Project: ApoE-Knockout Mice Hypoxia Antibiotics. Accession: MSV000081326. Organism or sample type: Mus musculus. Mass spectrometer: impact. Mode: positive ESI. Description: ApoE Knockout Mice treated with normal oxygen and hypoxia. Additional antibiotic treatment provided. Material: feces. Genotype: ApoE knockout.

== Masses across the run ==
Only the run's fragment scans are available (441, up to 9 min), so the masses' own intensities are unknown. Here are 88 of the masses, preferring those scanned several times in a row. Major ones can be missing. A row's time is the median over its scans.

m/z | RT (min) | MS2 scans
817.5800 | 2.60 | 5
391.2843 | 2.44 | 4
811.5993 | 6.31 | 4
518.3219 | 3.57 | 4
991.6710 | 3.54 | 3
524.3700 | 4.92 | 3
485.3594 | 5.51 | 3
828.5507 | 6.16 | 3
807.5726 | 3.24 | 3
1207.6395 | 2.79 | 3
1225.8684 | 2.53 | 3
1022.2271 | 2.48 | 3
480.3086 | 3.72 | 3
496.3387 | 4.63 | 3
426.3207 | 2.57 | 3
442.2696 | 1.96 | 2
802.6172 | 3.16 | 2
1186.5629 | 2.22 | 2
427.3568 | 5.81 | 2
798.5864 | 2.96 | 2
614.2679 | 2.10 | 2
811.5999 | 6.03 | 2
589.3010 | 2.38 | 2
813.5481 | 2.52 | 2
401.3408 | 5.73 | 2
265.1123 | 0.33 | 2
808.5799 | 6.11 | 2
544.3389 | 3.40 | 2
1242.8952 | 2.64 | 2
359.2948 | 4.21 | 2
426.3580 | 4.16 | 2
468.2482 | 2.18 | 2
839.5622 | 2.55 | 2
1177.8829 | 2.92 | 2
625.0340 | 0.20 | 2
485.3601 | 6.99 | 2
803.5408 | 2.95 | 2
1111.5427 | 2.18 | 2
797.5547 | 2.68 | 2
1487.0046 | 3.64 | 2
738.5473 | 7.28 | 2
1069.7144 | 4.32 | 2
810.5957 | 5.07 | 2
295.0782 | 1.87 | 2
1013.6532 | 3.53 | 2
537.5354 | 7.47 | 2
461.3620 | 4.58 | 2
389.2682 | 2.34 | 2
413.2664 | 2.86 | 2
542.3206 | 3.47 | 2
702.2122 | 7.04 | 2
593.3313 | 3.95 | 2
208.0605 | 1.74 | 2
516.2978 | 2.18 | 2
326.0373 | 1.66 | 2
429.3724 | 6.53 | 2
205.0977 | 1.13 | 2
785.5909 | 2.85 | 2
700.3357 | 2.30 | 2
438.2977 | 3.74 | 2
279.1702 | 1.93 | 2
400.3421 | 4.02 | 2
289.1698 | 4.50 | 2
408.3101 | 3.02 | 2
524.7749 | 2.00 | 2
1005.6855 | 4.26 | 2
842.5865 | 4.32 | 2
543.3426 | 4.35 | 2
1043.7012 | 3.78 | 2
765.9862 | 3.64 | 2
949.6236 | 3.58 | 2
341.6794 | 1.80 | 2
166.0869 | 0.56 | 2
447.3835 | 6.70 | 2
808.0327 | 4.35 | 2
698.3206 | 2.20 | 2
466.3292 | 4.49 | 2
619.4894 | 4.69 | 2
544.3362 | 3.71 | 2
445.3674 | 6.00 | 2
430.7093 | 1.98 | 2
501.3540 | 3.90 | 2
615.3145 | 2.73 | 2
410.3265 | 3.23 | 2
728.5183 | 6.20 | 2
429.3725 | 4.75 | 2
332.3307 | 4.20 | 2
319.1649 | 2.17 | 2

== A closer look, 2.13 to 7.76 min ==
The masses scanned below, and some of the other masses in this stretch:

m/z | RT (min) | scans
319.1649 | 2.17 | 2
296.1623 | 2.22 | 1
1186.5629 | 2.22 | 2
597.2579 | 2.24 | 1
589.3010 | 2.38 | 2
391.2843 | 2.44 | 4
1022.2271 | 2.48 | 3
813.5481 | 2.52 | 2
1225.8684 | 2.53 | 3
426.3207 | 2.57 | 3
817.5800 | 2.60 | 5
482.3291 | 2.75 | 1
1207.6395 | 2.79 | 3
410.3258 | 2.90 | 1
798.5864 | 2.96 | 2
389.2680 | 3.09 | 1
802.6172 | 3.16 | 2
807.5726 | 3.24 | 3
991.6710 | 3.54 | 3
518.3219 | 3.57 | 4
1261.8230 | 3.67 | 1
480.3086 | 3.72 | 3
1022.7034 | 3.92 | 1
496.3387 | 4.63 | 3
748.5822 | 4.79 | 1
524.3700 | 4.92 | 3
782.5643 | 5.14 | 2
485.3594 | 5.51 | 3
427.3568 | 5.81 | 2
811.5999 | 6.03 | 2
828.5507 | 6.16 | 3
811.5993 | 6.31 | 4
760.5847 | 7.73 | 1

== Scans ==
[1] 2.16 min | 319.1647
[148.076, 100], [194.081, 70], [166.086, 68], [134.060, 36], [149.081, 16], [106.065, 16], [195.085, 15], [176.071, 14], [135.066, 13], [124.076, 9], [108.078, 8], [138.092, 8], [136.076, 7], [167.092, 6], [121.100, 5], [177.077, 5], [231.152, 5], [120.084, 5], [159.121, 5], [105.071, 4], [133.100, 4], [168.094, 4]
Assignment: Likely formula C17H22N2O4 ([M+H]+, ion C17H23N2O4+).
Assigned peaks: 105.071 = C8H9+; 106.065 = C7H8N+; 124.076 = C7H10NO+; 134.060 = C8H8NO+; 136.076 = C8H10NO+; 138.092 = C8H12NO+; 148.076 = C9H10NO+; 166.086 = C9H12NO2+; 176.071 = C10H10NO2+; 194.081 = C10H12NO3+

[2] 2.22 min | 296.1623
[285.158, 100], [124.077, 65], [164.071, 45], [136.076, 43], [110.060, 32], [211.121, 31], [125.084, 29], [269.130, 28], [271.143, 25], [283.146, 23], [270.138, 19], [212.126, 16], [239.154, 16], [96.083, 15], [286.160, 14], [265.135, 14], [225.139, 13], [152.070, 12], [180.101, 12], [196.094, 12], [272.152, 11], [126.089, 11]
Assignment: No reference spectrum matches. No confident formula. By mass alone: 136.076 C8H10NO+. Possible markers: 136.076 (tyrosine immonium).

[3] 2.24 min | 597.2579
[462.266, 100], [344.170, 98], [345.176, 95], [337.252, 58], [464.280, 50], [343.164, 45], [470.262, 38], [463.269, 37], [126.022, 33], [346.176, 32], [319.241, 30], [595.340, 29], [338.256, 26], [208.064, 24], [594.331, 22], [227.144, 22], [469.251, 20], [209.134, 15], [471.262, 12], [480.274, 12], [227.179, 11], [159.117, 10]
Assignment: Ion formula probably C27H46KN2O8S+.
Chance of each structure for C27H46N2O8S [M+K]+: CC(CCC(=O)NCCS(=O)(=O)O)C1CCC2C3C(O)CC4CC(OC(N)=O)CCC4(C)C3CC(O)C12C (in silico): 17%; other: 83%
Assigned peaks: 126.022 = C2H8NO3S+; 159.117 = C12H15+; 208.064 = C7H14NO4S+; 209.134 = C16H17+; 227.144 = C16H19O+; 227.179 = C17H23+; 343.164 = C14H28KN2O5+; 344.170 = C16H26NO7+; 345.176 = C18H30KN2S+; 469.251 = C22H42KN2O4S+; 471.262 = C25H40KN2O4+; 480.274 = C24H43KNO6+

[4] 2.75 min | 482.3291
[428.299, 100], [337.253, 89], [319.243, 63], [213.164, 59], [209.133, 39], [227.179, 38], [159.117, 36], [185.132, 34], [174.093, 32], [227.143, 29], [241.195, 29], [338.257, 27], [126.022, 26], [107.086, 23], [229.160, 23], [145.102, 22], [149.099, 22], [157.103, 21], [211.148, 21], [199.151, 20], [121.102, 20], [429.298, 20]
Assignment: Level 3: related to the [M+H]+ ion of Met-CA, CSCCC(NC(=O)CCC(C)C1CCC2C3C(O)CC4CC(O)CCC4(C)C3CC(O)C12C)C(=O)O, with -C2H2O2 (-58.0055 Da). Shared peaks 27, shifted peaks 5. Formula C27H47NO4S, [M+H]+. Treat the relationship as a lead only.
Assigned peaks: 107.086 = C8H11+; 121.102 = C9H13+; 145.102 = C11H13+; 159.117 = C12H15+; 185.132 = C14H17+; 199.151 = C12H23S+; 209.133 = C16H17+; 211.148 = C16H19+; 213.164 = C16H21+; 227.143 = C16H19O+; 227.179 = C17H23+; 229.160 = C16H21O+; 241.195 = C18H25+; 319.243 = C24H31+; 337.253 = C24H33O+; 428.299 = C27H42NOS+ (3 H2O lost)

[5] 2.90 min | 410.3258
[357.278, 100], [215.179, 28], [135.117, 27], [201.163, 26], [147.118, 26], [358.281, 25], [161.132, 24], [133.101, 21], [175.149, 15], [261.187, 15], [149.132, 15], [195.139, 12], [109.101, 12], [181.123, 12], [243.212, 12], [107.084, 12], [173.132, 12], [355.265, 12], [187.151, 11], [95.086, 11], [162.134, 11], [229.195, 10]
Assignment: Ion formula C24H44NO4+; adduct and structure open. Class: Steroids and steroid derivatives.
Chance of each structure for C24H40O4 [M+NH4]+: Hyodeoxycholic acid, CC(CCC(=O)O)C1CCC2C3CC(O)C4CC(O)CCC4(C)C3CCC12C: 15%; 3beta,4beta-Dihydroxy-5beta-cholan-24-oic acid, CC(CCC(=O)O)C1CCC2C3CCC4C(O)C(O)CCC4(C)C3CCC12C: 9%; Deoxycholic acid, CC(CCC(=O)O)C1CCC2C3CCC4CC(O)CCC4(C)C3CC(O)C12C: 5%; ChenoDeoxyCholic acid, CC(CCC(=O)O)C1CCC2C3C(O)CC4CC(O)CCC4(C)C3CCC12C: 4%; CC(CCC(=O)O)C1CCC2C3CCC4CCC(O)C(O)C4(C)C3CCC12C: 3%; other: 64%
Assigned peaks: 95.086 = C7H11+; 109.101 = C8H13+; 133.101 = C10H13+; 135.117 = C10H15+; 147.118 = C11H15+; 149.132 = C11H17+; 161.132 = C12H17+; 175.149 = C13H19+; 181.123 = C11H17O2+; 195.139 = C12H19O2+; 201.163 = C15H21+; 215.179 = C16H23+; 357.278 = C24H37O2+ (2 H2O + NH3 lost)

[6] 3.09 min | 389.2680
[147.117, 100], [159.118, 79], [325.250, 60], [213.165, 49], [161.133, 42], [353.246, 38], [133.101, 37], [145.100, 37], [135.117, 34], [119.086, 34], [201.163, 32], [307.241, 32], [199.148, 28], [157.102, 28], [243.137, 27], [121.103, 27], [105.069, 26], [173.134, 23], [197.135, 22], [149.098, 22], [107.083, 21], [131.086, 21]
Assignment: Tentatively 3,12-Diketocholanic acid, CC(CCC(=O)O)C1CCC2C3CCC4CC(=O)CCC4(C)C3CC(=O)C12C (C24H36O4, [M+H]+). Class: Steroids and steroid derivatives.
Chance of each structure for C24H36O4 [M+H]+: 3,12-Diketocholanic acid, CC(CCC(=O)O)C1CCC2C3CCC4CC(=O)CCC4(C)C3CC(=O)C12C: 64%; 7,12-Dioxo-5beta-cholan-24-oic acid, CC(CCC(=O)O)C1CCC2C3C(=O)CC4CCCCC4(C)C3CC(=O)C12C: 3%; other: 33%
Assigned peaks: 119.086 = C9H11+; 131.086 = C10H11+; 133.101 = C10H13+; 135.117 = C10H15+; 145.100 = C11H13+; 147.117 = C11H15+; 161.133 = C12H17+; 173.134 = C13H17+; 199.148 = C15H19+; 213.165 = C16H21+; 243.137 = C16H19O2+; 307.241 = C23H31+; 353.246 = C24H33O2+ (2 H2O lost)

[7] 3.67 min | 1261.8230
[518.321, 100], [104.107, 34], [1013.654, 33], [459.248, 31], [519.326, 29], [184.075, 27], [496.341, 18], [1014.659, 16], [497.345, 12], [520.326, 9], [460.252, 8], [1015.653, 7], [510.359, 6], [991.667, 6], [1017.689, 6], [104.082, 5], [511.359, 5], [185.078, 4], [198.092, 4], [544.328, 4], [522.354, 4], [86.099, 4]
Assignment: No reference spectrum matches. No confident formula. By mass alone: 104.107 C5H14NO+, 104.082 C3H10N3O+. Possible markers: 104.107 (choline).

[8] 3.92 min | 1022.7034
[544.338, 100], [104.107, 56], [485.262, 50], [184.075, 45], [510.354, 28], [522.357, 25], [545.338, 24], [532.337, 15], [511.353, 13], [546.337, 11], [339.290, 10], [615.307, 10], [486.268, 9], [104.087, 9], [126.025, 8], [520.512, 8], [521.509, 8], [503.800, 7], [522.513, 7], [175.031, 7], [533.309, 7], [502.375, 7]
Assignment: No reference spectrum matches. No confident formula. By mass alone: 104.107 C5H14NO+. Possible markers: 104.107 (choline).

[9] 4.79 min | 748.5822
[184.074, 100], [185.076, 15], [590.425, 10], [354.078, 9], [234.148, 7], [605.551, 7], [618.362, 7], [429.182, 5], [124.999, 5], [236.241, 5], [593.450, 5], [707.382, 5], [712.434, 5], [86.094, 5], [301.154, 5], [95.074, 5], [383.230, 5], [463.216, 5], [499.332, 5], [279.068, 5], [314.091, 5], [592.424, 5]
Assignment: [M+H]+ of PC 33:0, C41H82NO8P (rule-based lipid annotation). Sum composition; the individual chains are not resolved.
Assigned peaks: 124.999 = C2H6O4P+; 184.074 = C5H15NO4P+; 234.148 = C14H20NO2+; 605.551 = C39H73O4+

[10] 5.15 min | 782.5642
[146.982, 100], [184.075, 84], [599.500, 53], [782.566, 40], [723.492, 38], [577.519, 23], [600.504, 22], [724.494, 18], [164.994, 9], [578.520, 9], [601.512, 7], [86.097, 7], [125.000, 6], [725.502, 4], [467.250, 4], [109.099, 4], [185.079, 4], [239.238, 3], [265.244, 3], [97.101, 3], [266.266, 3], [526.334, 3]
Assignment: Lipid PC 34:1 (C42H82NO8P, [M+Na]+); chains and positions are not fixed.
Assigned peaks: 86.097 = C5H12N+; 146.982 = C2H5NaO4P+; 723.492 = C39H73NaO8P+ (C3H9N lost); 782.566 = C42H82NNaO8P+ precursor

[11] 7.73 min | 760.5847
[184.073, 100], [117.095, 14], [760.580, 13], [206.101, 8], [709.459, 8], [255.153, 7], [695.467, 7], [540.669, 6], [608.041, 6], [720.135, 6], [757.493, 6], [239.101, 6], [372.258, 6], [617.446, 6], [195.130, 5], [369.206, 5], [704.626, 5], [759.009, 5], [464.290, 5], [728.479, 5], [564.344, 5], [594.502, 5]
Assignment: Lipid: PC 34:1 (C42H82NO8P, [M+H]+). Sum composition; the individual chains are not resolved.
Assigned peaks: 184.073 = C5H15NO4P+; 206.101 = C8H16NO5+; 594.502 = C36H69NO3P+; 760.580 = C42H83NO8P+ precursor

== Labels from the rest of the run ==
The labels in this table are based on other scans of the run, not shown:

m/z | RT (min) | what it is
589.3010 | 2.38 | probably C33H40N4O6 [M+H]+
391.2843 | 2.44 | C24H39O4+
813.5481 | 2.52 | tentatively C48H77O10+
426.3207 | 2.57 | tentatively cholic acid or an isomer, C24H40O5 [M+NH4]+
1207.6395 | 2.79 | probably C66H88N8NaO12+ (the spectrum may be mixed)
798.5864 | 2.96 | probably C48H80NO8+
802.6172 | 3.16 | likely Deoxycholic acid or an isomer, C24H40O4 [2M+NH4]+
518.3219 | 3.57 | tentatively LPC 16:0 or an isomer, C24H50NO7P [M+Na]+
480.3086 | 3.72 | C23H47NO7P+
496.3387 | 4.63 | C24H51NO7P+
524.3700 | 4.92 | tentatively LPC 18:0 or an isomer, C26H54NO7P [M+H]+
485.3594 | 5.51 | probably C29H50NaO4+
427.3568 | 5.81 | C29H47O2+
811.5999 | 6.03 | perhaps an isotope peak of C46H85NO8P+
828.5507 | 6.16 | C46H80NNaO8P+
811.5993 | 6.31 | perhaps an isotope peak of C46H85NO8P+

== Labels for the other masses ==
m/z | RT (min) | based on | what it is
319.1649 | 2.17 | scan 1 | probably C17H22N2O4 [M+H]+
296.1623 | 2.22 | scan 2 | unknown
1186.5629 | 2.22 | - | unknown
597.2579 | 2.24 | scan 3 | tentatively C27H46KN2O8S+
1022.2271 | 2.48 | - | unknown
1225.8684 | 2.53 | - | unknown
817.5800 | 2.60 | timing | probably [2M+H]+ of the molecule that gives 426.3207 (tentatively cholic acid or an isomer)
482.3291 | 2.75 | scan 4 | probably C27H47NO4S [M+H]+
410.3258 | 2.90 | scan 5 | C24H44NO4+
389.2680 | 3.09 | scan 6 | tentatively 3,12-Diketocholanic acid, C24H36O4 [M+H]+
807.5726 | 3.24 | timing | probably [2M+Na]+ of the molecule that gives 802.6172 (likely Deoxycholic acid or an isomer)
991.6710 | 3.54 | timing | probably [2M+H]+ of the molecule that gives 518.3219 (tentatively LPC 16:0 or an isomer)
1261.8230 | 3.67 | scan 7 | unknown
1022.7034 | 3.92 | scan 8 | unknown
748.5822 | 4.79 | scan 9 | PC 33:0, C41H82NO8P [M+H]+
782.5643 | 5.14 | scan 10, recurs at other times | PC 34:1, C42H82NO8P [M+Na]+ (perhaps background, or a peak's tail)
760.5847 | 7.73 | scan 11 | PC 34:1, C42H82NO8P [M+H]+

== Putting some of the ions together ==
- At 2.57 min, 2 masses probably come from one molecule, tentatively cholic acid or an isomer (C24H40O5): 426.3207 [M+NH4]+ and 817.5800 [2M+H]+.
- At 3.16 min, 2 masses probably come from one molecule, likely Deoxycholic acid or an isomer (C24H40O4): 802.6172 [2M+NH4]+ and 807.5726 [2M+Na]+.
- At 3.57 min, 2 masses probably come from one molecule, tentatively LPC 16:0 or an isomer (C24H50NO7P): 518.3219 [M+Na]+ and 991.6710 [2M+H]+.